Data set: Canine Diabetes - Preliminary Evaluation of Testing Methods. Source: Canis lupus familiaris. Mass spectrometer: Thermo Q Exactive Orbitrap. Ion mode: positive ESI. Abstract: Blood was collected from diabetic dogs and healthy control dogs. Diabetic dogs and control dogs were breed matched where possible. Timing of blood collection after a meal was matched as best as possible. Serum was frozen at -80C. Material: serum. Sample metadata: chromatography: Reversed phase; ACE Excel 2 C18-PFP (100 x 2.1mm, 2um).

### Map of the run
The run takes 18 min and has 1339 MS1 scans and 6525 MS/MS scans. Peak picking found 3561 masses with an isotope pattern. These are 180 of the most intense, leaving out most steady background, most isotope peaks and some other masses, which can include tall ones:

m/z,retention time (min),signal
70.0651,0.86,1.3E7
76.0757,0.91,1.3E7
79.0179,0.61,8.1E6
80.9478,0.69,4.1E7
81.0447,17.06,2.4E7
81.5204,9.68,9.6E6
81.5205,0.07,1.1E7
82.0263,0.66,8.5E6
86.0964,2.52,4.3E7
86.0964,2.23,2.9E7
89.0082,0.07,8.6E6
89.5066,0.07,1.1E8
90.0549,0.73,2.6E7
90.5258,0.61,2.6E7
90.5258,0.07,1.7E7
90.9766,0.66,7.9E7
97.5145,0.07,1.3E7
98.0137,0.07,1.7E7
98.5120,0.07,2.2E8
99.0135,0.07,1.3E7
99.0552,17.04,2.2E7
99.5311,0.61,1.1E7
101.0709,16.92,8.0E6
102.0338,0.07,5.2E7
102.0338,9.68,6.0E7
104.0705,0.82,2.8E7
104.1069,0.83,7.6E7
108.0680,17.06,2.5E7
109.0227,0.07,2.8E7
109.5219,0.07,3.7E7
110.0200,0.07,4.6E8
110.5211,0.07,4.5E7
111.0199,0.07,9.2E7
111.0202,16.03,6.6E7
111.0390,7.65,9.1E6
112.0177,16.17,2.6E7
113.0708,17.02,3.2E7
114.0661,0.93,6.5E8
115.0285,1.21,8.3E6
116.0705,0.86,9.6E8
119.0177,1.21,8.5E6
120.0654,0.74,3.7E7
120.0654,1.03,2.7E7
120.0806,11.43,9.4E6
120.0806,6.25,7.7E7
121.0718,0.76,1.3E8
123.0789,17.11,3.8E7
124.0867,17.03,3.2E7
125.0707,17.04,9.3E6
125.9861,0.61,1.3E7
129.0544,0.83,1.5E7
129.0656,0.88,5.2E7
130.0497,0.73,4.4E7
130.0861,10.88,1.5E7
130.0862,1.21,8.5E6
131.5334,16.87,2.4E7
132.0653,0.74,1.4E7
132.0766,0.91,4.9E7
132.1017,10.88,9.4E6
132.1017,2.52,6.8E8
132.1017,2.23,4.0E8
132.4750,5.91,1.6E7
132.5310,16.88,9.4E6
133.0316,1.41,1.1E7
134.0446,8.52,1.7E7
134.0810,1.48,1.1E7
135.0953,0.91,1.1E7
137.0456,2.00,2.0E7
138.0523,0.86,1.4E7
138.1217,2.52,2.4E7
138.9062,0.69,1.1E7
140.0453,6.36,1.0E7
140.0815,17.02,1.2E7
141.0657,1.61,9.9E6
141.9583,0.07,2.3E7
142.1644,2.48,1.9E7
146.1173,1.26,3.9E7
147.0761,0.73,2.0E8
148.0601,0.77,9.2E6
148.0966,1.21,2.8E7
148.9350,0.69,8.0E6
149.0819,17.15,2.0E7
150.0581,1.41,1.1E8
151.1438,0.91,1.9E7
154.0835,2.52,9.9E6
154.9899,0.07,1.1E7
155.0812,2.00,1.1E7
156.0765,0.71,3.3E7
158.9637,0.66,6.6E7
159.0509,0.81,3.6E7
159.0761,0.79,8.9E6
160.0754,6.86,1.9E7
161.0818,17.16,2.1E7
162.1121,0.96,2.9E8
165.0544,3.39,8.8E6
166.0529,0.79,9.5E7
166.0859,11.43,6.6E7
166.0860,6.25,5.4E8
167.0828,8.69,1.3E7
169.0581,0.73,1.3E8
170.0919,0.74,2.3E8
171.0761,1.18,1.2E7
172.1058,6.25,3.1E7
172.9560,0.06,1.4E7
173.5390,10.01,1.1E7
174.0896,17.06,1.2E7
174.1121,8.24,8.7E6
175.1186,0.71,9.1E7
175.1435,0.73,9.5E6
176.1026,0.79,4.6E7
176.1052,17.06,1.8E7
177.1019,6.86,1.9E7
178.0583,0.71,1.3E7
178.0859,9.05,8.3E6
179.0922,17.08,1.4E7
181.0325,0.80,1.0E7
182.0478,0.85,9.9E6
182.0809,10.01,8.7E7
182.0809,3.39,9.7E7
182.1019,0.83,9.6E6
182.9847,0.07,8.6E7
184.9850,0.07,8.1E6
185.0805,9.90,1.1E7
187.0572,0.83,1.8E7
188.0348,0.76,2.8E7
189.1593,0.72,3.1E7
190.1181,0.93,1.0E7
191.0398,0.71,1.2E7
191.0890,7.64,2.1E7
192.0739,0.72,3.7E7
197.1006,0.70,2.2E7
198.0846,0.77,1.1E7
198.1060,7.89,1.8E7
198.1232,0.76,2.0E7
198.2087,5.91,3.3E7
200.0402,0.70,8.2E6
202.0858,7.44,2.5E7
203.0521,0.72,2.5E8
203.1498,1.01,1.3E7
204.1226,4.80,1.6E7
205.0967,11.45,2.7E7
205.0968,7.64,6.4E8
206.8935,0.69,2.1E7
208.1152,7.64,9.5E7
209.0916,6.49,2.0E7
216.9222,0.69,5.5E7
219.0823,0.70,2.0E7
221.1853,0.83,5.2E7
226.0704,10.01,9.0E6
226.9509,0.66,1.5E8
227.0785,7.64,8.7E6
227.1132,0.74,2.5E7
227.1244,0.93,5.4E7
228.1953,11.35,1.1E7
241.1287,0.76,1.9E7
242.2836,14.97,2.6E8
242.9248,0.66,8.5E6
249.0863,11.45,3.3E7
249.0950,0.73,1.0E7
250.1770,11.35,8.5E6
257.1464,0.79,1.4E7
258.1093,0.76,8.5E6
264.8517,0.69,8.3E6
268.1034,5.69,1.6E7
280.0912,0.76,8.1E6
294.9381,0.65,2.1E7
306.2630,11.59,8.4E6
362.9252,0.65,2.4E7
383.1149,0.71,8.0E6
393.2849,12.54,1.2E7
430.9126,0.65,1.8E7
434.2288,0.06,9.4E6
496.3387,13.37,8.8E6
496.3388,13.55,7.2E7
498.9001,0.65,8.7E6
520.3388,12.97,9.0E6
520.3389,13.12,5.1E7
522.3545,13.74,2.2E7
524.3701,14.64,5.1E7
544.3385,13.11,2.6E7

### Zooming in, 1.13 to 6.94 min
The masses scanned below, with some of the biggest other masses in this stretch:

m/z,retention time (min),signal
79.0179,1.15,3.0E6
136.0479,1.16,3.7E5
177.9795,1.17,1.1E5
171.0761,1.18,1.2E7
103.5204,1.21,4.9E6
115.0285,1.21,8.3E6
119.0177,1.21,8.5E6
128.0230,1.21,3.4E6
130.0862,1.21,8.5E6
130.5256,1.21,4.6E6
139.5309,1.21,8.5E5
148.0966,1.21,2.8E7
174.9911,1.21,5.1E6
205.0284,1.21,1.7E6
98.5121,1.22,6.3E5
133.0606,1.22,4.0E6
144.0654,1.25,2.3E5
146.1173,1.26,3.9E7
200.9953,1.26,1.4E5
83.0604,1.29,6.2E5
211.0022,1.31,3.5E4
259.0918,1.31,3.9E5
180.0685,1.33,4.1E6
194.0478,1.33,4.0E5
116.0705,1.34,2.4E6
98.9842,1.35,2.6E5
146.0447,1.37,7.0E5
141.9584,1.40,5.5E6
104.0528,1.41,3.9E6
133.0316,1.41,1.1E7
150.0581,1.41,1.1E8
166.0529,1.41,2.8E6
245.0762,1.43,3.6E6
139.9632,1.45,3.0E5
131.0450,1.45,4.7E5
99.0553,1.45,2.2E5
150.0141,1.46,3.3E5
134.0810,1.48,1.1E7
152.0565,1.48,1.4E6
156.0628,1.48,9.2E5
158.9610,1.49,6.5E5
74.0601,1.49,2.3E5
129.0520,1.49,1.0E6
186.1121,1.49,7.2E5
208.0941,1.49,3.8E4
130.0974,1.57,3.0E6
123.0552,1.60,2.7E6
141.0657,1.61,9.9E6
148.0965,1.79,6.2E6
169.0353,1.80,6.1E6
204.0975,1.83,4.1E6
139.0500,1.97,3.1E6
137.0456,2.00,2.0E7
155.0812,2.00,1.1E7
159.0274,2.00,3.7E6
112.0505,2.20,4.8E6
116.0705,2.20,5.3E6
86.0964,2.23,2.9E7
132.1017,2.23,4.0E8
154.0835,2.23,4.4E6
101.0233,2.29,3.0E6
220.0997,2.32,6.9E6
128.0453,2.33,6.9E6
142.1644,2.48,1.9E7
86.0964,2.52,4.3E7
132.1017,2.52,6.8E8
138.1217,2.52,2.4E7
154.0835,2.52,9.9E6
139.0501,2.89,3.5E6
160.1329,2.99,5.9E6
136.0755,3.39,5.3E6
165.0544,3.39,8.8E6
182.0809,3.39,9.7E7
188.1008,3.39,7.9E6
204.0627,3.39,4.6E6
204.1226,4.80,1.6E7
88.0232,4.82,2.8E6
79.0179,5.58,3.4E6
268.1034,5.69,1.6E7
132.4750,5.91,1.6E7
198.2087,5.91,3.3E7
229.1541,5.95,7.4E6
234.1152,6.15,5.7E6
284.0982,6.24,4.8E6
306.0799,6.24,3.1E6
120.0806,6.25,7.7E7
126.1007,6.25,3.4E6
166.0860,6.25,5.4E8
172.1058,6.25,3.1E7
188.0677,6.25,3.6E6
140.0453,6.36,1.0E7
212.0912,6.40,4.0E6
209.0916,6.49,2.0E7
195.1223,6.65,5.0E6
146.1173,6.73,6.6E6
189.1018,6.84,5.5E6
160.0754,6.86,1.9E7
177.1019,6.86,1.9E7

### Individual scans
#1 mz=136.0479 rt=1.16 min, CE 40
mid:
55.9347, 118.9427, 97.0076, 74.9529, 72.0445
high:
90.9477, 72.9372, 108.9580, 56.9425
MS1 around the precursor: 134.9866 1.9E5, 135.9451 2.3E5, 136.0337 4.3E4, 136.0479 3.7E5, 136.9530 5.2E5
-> Best ion formula, uncertain: C4H7N3NaO+. This ion alone may not settle the call. Much of the strong signal is not assigned to this ion.

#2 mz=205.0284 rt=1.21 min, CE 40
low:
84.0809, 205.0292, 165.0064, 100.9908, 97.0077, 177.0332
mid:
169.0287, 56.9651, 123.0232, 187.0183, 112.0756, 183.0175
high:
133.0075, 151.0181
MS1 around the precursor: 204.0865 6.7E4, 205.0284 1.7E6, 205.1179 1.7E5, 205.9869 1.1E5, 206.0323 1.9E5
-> Losses from the precursor: H2O to 187.0183.

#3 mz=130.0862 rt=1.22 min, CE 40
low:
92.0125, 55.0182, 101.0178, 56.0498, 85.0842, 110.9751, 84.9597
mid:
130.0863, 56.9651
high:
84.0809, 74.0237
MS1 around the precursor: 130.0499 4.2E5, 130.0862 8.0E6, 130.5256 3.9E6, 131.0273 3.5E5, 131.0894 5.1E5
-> Composition C6H12NO2+; not identified further. Class: Carboxylic acids and derivatives.
Assigned peaks:
- 55.0182 C3H3O+
- 56.0498 C3H6N+
- 74.0237 C2H4NO2+
- 84.0809 C5H10N+
- 130.0863 C6H12NO2+ precursor

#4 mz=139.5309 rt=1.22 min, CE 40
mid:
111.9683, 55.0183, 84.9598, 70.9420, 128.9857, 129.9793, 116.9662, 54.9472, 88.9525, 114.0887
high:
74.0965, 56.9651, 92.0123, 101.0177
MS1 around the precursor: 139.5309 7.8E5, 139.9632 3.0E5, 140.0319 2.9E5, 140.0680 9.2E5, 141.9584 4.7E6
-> Unassigned. The spectrum may be mixed.

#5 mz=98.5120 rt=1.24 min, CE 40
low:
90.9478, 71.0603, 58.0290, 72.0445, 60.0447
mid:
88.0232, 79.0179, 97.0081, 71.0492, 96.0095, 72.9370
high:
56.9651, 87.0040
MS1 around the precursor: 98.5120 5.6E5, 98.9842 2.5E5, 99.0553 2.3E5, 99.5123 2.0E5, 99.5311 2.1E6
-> Unknown. The spectrum may be mixed.

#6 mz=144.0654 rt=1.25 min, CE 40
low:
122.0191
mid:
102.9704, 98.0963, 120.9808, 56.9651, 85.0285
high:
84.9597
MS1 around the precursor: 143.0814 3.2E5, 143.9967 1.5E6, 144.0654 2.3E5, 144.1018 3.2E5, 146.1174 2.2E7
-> Best ion formula, uncertain: C6H10NO3+. This ion alone may not settle the call. Much of the strong signal is not assigned to this ion. The spectrum may be mixed.

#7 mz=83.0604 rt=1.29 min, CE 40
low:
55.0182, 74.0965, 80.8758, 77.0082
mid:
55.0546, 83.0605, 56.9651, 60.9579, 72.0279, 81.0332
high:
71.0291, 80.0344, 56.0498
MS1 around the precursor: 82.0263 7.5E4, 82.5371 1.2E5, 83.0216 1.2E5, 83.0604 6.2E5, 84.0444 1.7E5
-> Composition C4H7N2+; not identified further. This scan alone may not settle the call. Much of the strong signal is not assigned to this ion.

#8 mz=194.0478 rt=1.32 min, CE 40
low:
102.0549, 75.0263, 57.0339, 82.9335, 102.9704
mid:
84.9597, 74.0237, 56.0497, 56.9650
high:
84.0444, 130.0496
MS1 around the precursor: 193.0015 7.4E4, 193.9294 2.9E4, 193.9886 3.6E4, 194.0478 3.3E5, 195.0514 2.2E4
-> C6H12NO4S+; most likely C6H11NO4S as [M+H]+. No structure assigned. Class: Carboxylic acids and derivatives.
Assigned peaks:
- 56.0497 C3H6N+
- 74.0237 C2H4NO2+
- 84.0444 C4H6NO+
- 102.0549 C4H8NO2+
- 130.0496 C5H8NO3+

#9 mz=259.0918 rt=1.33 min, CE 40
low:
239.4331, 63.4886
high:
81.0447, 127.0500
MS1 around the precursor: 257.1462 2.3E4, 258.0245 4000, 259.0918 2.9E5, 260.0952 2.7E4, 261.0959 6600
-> C10H15N2O6+; most likely C10H14N2O6 as [M+H]+. No structure assigned.
Candidates for C10H14N2O6 [M+H]+, with the chance of each:
- Imidazoleacetic acid riboside, O=C(O)Cc1cn(C2OC(CO)C(O)C2O)cn1, p=0.41
- something else, p=0.59
Assigned peaks:
- 81.0447 C4H5N2+
- 127.0500 C5H7N2O2+

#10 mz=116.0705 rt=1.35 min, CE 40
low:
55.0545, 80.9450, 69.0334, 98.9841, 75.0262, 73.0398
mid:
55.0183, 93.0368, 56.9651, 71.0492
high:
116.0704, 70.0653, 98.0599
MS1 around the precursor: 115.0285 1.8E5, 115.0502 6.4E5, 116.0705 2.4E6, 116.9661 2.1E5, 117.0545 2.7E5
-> Composition C5H10NO2+; not identified further.
Assigned peaks:
- 55.0183 C3H3O+
- 55.0545 C4H7+
- 69.0334 C4H5O+
- 70.0653 C4H8N+
- 71.0492 C4H7O+
- 98.0599 C5H8NO+
- 116.0704 C5H10NO2+ precursor

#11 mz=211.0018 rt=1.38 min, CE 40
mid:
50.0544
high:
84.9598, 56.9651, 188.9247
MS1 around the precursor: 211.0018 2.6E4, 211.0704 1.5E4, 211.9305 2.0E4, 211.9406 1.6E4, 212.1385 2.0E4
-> Reads as inorganic or metal-containing ion. The spectrum may be mixed.

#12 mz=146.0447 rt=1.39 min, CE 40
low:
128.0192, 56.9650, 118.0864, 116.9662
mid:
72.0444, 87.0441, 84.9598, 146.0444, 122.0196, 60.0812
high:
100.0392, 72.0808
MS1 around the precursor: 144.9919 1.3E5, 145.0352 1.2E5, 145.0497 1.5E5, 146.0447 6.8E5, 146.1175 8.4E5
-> C5H8NO4+; most likely C5H7NO4 as [M+H]+. No structure assigned. The spectrum may be mixed.
Assigned peaks:
- 72.0444 C3H6NO+
- 87.0441 C4H7O2+
- 100.0392 C4H6NO2+
- 146.0444 C5H8NO4+ precursor

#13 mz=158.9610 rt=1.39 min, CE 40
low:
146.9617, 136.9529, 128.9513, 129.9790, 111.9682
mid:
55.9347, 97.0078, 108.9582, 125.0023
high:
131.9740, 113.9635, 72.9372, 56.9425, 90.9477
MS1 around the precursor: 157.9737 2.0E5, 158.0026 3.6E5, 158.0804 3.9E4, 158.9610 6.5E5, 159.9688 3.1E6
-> Reads as inorganic or metal-containing ion.

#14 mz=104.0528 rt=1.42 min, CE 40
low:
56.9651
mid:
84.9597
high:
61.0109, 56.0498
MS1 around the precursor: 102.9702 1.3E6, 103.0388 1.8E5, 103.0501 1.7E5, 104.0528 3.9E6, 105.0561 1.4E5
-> Composition C4H10NS+; not identified further. May be an in-source fragment.
Assigned peaks:
- 56.0498 C3H6N+
- 61.0109 C2H5S+

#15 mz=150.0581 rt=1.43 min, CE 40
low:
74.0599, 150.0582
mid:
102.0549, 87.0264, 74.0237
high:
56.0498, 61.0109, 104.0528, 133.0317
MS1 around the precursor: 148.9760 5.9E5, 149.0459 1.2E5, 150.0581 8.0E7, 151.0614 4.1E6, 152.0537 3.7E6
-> [M+H]+ of Methionine (C5H11NO2S); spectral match. CSCCC(N)C(=O)O.
Assigned peaks:
- 56.0498 C3H6N+
- 61.0109 C2H5S+
- 74.0237 C2H4NO2+
- 74.0599 C3H8NO+
- 87.0264 C4H7S+
- 102.0549 C4H8NO2+
- 104.0528 C4H10NS+
- 133.0317 C5H9O2S+
- 150.0582 C5H12NO2S+ precursor

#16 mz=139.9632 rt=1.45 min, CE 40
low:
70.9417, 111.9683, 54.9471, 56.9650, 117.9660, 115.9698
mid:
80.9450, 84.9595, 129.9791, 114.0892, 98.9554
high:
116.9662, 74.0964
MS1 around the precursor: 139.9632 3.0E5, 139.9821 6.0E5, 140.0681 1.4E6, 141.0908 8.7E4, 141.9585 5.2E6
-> Reads as inorganic or metal-containing ion. The spectrum may be mixed.

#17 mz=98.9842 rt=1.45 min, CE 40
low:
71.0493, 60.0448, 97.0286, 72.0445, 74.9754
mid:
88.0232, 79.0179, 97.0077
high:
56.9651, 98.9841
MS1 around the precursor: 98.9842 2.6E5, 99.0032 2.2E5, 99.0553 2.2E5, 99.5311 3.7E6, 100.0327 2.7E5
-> No confident match or formula. The spectrum may be mixed.

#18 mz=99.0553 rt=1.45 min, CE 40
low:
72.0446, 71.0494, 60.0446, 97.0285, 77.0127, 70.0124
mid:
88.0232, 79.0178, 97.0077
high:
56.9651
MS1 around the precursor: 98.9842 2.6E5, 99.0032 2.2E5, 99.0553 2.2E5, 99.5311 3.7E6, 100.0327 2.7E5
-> Best ion formula, uncertain: C4H7N2O+. The call may need more than this one scan. Much of the strong signal is not assigned to this ion. The spectrum may be mixed.

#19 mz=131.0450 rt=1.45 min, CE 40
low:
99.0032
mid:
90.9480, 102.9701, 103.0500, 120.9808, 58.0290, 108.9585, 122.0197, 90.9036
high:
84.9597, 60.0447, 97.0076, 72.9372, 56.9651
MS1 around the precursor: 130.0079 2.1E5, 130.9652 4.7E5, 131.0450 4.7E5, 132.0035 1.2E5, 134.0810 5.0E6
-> Composition C4H7N2O3+; not identified further. This ion alone may not settle the call. Much of the strong signal is not assigned to this ion. The spectrum may be mixed.

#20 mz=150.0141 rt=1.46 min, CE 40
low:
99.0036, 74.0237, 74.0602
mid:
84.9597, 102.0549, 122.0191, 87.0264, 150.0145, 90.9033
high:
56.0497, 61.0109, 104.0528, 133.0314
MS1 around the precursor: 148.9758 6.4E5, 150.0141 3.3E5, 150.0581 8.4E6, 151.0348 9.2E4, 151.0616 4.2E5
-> Reads as inorganic or metal-containing ion. This scan alone may not settle the call. The spectrum may be mixed.

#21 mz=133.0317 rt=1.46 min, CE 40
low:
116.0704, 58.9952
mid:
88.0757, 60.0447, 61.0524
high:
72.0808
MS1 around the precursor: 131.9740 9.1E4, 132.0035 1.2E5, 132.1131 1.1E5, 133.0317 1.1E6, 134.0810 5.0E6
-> Appears at about the same time as scan 15, and together they fit one molecule, C5H11NO2S, as [M+H]+ there and [M+H-NH3]+ here. That would make the ion C5H9O2S+.

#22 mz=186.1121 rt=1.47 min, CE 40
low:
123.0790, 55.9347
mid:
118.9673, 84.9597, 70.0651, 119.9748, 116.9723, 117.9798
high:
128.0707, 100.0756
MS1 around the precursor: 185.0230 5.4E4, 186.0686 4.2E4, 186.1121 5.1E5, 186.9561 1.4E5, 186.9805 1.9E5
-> C9H16NO3+; most likely C9H15NO3 as [M+H]+. No structure assigned. The call may need more than this one scan.
Candidates for C9H15NO3 [M+H]+, with the chance of each:
- CC(=O)CCN1CCCC1C(=O)O (in silico), p=0.13
- something else, p=0.87
Assigned peaks:
- 70.0651 C4H8N+
- 100.0756 C5H10NO+
- 128.0707 C6H10NO2+

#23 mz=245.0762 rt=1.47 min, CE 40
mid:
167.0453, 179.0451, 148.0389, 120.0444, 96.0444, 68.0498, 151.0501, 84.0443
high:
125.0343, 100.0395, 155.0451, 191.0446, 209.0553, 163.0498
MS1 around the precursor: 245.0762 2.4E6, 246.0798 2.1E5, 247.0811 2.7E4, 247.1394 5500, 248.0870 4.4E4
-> [M+H]+ of C9H12N2O6. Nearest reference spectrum Pseudouridine, Oc1ncc(C2OC(CO)C(O)C2O)c(O)n1; the fit is partial, so an isomer is as likely.
Assigned peaks:
- 84.0443 C4H6NO+
- 96.0444 C5H6NO+
- 100.0395 C4H6NO2+
- 120.0444 C7H6NO+
- 125.0343 C5H5N2O2+
- 148.0389 C8H6NO2+
- 151.0501 C7H7N2O2+
- 155.0451 C6H7N2O3+
- 163.0498 C8H7N2O2+
- 167.0453 C7H7N2O3+
- 179.0451 C8H7N2O3+
- 191.0446 C9H7N2O3+
- 209.0553 C9H9N2O4+

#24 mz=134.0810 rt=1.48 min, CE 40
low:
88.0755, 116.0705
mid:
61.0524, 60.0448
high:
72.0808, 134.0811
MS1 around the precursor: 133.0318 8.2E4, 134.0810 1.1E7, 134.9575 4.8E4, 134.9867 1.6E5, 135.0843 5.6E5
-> C5H12NO3+; most likely C5H11NO3 as [M+H]+. No structure assigned.
Assigned peaks:
- 60.0448 C2H6NO+
- 72.0808 C4H10N+
- 88.0755 C4H10NO+
- 134.0811 C5H12NO3+ precursor

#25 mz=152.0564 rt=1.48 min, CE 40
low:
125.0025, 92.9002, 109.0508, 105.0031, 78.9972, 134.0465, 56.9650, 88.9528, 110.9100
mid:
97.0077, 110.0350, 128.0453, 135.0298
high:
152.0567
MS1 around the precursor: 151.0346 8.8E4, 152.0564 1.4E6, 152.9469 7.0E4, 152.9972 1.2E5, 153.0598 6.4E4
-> Best ion formula, uncertain: C5H6N5O+. The call may need more than this one scan.

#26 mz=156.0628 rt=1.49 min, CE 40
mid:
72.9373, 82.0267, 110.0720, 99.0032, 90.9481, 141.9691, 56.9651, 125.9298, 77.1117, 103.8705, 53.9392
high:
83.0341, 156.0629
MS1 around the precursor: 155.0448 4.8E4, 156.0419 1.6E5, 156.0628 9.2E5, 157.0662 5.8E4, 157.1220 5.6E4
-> Appears at about the same time as scan 24, and together they fit one molecule, C5H11NO3, as [M+H]+ there and [M+Na]+ here. That would make the ion C5H11NNaO3+.
Candidates for C5H11NO3 [M+Na]+, with the chance of each:
- 1-hydroxy-N,N-dimethyl-1-oxopropan-2-amine oxide, CC(C(=O)O)[N+](C)(C)[O-] (in silico), p=0.18
- something else, p=0.82
Assigned peaks:
- 82.0267 C2H5NNaO+
- 156.0629 C5H11NNaO3+ precursor

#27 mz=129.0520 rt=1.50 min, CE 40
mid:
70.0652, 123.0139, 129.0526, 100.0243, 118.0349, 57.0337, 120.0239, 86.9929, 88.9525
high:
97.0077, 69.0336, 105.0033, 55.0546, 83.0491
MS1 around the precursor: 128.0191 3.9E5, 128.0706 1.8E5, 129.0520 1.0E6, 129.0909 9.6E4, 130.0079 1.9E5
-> Unassigned.

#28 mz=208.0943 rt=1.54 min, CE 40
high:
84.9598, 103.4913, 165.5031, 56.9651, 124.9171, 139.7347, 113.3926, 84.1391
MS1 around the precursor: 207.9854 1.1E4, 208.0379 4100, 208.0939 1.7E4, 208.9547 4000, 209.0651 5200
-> Comes out with scan 22, and the two masses fit one molecule, C9H15NO3, as [M+H]+ there and [M+Na]+ here. So this ion is probably C9H15NNaO3+.

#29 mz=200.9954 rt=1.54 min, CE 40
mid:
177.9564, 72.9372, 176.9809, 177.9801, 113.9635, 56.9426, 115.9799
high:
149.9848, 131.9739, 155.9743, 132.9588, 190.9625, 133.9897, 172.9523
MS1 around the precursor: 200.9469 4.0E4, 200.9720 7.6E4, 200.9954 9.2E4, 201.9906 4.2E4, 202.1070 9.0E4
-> Reads as inorganic or metal-containing ion. The spectrum may be mixed.

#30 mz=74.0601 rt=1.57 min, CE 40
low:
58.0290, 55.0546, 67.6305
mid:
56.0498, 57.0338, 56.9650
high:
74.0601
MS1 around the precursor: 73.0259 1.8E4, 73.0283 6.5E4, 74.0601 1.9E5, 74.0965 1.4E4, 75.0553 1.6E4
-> C3H8NO+; most likely C3H7NO as [M+H]+. No structure assigned.
Candidates for C3H7NO [M+H]+, with the chance of each:
- Aminoacetone, CC(=O)CN, p=0.43
- Propanamide, CCC(N)=O, p=0.04
- 3-Aminopropanal, NCCC=O, p=0.03
- something else, p=0.50
Assigned peaks:
- 56.0498 C3H6N+
- 57.0338 C3H5O+
- 58.0290 C2H4NO+
- 74.0601 C3H8NO+ precursor

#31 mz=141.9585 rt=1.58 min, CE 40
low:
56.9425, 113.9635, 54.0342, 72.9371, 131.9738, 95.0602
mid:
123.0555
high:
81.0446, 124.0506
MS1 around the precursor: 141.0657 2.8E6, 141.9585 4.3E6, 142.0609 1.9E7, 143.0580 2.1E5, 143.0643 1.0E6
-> Reads as inorganic or metal-containing ion. This scan alone may not settle the call. The spectrum may be mixed.

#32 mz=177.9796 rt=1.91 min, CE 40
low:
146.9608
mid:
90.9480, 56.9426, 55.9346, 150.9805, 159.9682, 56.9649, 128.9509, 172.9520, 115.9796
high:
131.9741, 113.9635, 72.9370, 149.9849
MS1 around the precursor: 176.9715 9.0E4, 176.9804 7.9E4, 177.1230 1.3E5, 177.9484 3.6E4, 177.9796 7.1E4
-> Reads as inorganic or metal-containing ion. The spectrum may be mixed.

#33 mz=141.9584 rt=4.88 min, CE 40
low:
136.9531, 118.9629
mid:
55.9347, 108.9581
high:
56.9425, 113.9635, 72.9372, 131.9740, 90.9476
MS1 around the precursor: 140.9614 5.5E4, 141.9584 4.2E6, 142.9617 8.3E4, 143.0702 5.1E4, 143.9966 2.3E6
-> Reads as inorganic or metal-containing ion.

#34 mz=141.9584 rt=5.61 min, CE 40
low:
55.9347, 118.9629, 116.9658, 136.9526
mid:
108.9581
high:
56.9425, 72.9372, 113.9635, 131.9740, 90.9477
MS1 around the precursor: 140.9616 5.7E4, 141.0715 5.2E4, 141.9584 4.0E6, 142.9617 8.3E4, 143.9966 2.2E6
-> Reads as inorganic or metal-containing ion.

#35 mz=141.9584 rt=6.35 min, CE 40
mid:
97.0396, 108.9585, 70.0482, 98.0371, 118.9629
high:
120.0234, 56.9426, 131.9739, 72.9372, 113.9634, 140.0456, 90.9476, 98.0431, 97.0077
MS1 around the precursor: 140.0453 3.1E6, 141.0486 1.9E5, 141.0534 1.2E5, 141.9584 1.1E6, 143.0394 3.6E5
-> Reads as inorganic or metal-containing ion.

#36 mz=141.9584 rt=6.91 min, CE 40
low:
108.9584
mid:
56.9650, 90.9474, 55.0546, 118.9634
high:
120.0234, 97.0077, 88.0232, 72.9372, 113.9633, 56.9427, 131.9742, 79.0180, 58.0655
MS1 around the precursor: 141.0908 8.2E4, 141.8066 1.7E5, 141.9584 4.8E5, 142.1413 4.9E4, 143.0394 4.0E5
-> Probably not a sample metabolite as such: iron adduct ion, FeC3H4NO2+. This scan alone may not settle the call.

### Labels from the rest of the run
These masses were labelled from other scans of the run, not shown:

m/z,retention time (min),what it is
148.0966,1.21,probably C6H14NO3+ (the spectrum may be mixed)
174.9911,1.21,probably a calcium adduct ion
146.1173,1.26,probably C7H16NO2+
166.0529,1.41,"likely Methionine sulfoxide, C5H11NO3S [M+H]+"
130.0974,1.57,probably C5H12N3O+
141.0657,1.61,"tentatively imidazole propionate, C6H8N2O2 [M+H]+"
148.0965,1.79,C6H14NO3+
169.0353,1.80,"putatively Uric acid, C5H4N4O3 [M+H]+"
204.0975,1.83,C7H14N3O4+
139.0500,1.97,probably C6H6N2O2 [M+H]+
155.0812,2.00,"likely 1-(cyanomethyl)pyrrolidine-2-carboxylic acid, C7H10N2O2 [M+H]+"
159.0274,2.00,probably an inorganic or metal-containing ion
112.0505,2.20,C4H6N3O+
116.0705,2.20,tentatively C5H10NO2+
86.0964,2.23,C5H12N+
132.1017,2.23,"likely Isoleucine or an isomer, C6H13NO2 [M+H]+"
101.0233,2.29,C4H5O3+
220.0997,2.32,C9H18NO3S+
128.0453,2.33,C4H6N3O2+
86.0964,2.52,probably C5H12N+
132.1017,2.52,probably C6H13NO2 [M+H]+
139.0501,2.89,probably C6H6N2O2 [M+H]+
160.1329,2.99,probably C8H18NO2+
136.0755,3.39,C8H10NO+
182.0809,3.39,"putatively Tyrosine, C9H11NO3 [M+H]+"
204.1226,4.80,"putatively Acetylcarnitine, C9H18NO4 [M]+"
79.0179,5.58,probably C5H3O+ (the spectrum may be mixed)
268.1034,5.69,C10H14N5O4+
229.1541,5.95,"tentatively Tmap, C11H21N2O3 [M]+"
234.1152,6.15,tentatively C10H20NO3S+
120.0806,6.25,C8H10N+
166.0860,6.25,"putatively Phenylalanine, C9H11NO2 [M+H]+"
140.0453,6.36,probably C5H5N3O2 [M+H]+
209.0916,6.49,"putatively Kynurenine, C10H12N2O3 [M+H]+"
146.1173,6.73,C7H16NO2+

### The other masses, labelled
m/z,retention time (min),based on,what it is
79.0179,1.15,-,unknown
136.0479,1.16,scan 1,tentatively C4H7N3NaO+ (the spectrum may be mixed)
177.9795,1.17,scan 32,probably an inorganic or metal-containing ion
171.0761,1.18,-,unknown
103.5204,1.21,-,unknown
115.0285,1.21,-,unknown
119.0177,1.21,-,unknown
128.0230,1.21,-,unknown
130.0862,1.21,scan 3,C6H12NO2+
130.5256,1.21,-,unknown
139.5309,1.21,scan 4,unknown
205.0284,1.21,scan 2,unknown
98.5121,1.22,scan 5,unknown
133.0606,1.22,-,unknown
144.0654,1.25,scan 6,tentatively C6H10NO3+ (the spectrum may be mixed)
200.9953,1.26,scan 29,probably an inorganic or metal-containing ion
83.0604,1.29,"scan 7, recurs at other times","probably C4H7N2+ (the spectrum may be mixed) (perhaps background, or a peak's tail)"
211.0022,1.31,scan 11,probably an inorganic or metal-containing ion
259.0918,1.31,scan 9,probably C10H14N2O6 [M+H]+
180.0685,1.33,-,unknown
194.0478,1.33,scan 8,probably C6H11NO4S [M+H]+
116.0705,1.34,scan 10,C5H10NO2+
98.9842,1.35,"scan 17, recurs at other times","unknown (perhaps background, or a peak's tail)"
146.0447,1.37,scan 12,probably C5H7NO4 [M+H]+ (the spectrum may be mixed)
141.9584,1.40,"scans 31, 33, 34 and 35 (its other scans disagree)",probably an inorganic or metal-containing ion
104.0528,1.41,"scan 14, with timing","C4H10NS+, probably an in-source fragment of the molecule that gives 150.0581 (putatively Methionine)"
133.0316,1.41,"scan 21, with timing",probably [M+H-NH3]+ of the molecule that gives 150.0581 (putatively Methionine)
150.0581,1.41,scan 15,"putatively Methionine, C5H11NO2S [M+H]+"
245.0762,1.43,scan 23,"tentatively Pseudouridine or an isomer, C9H12N2O6 [M+H]+"
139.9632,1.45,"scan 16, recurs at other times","probably an inorganic or metal-containing ion (perhaps background, or a peak's tail)"
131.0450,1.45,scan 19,probably C4H7N2O3+ (the spectrum may be mixed)
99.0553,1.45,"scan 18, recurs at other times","tentatively C4H7N2O+ (the spectrum may be mixed) (perhaps background, or a peak's tail)"
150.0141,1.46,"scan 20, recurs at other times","probably an inorganic or metal-containing ion (perhaps background, or a peak's tail)"
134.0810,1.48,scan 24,probably C5H11NO3 [M+H]+
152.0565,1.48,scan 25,tentatively C5H6N5O+
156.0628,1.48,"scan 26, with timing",probably [M+Na]+ of the molecule that gives 134.0810 (C5H11NO3)
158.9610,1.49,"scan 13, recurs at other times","probably an inorganic or metal-containing ion (perhaps background, or a peak's tail)"
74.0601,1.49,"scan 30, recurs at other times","probably C3H7NO [M+H]+ (perhaps background, or a peak's tail)"
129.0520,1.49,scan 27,unknown
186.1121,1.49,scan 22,probably C9H15NO3 [M+H]+
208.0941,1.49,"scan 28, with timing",probably [M+Na]+ of the molecule that gives 186.1121 (C9H15NO3)
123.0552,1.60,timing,probably [M+H-H2O]+ of the molecule that gives 141.0657 (tentatively imidazole propionate)
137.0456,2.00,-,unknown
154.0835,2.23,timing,probably [M+Na]+ of the molecule that gives 132.1017 (likely Isoleucine or an isomer)
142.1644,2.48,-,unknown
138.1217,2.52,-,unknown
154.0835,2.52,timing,probably [M+Na]+ of the molecule that gives 132.1017 (C6H13NO2)
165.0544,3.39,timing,probably [M+H-NH3]+ of the molecule that gives 182.0809 (putatively Tyrosine)
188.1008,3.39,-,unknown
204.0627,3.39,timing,probably [M+Na]+ of the molecule that gives 182.0809 (putatively Tyrosine)
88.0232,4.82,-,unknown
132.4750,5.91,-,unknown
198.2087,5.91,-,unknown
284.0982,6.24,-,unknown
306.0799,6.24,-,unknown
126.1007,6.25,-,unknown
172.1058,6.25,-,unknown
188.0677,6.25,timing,probably [M+Na]+ of the molecule that gives 166.0860 (putatively Phenylalanine)
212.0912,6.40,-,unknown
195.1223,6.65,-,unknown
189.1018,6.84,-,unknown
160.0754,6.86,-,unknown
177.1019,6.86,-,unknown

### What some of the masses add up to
- At 1.41 min, 3 masses probably come from one molecule, putatively Methionine (C5H11NO2S): 150.0581 [M+H]+, 133.0316 [M+H-NH3]+ and 104.0528 fragment.
- At 1.48 min, 2 masses probably come from one molecule, C5H11NO3: 134.0810 [M+H]+ and 156.0628 [M+Na]+.
- At 1.49 min, 2 masses probably come from one molecule, C9H15NO3: 186.1121 [M+H]+ and 208.0941 [M+Na]+.
- At 1.61 min, 2 masses probably come from one molecule, tentatively imidazole propionate (C6H8N2O2): 141.0657 [M+H]+ and 123.0552 [M+H-H2O]+.
- At 2.23 min, 2 masses probably come from one molecule, likely Isoleucine or an isomer (C6H13NO2): 132.1017 [M+H]+ and 154.0835 [M+Na]+.
- At 2.52 min, 2 masses probably come from one molecule, C6H13NO2: 132.1017 [M+H]+ and 154.0835 [M+Na]+.
- At 3.39 min, 3 masses probably come from one molecule, putatively Tyrosine (C9H11NO3): 182.0809 [M+H]+, 204.0627 [M+Na]+ and 165.0544 [M+H-NH3]+.
- At 6.25 min, 2 masses probably come from one molecule, putatively Phenylalanine (C9H11NO2): 166.0860 [M+H]+ and 188.0677 [M+Na]+.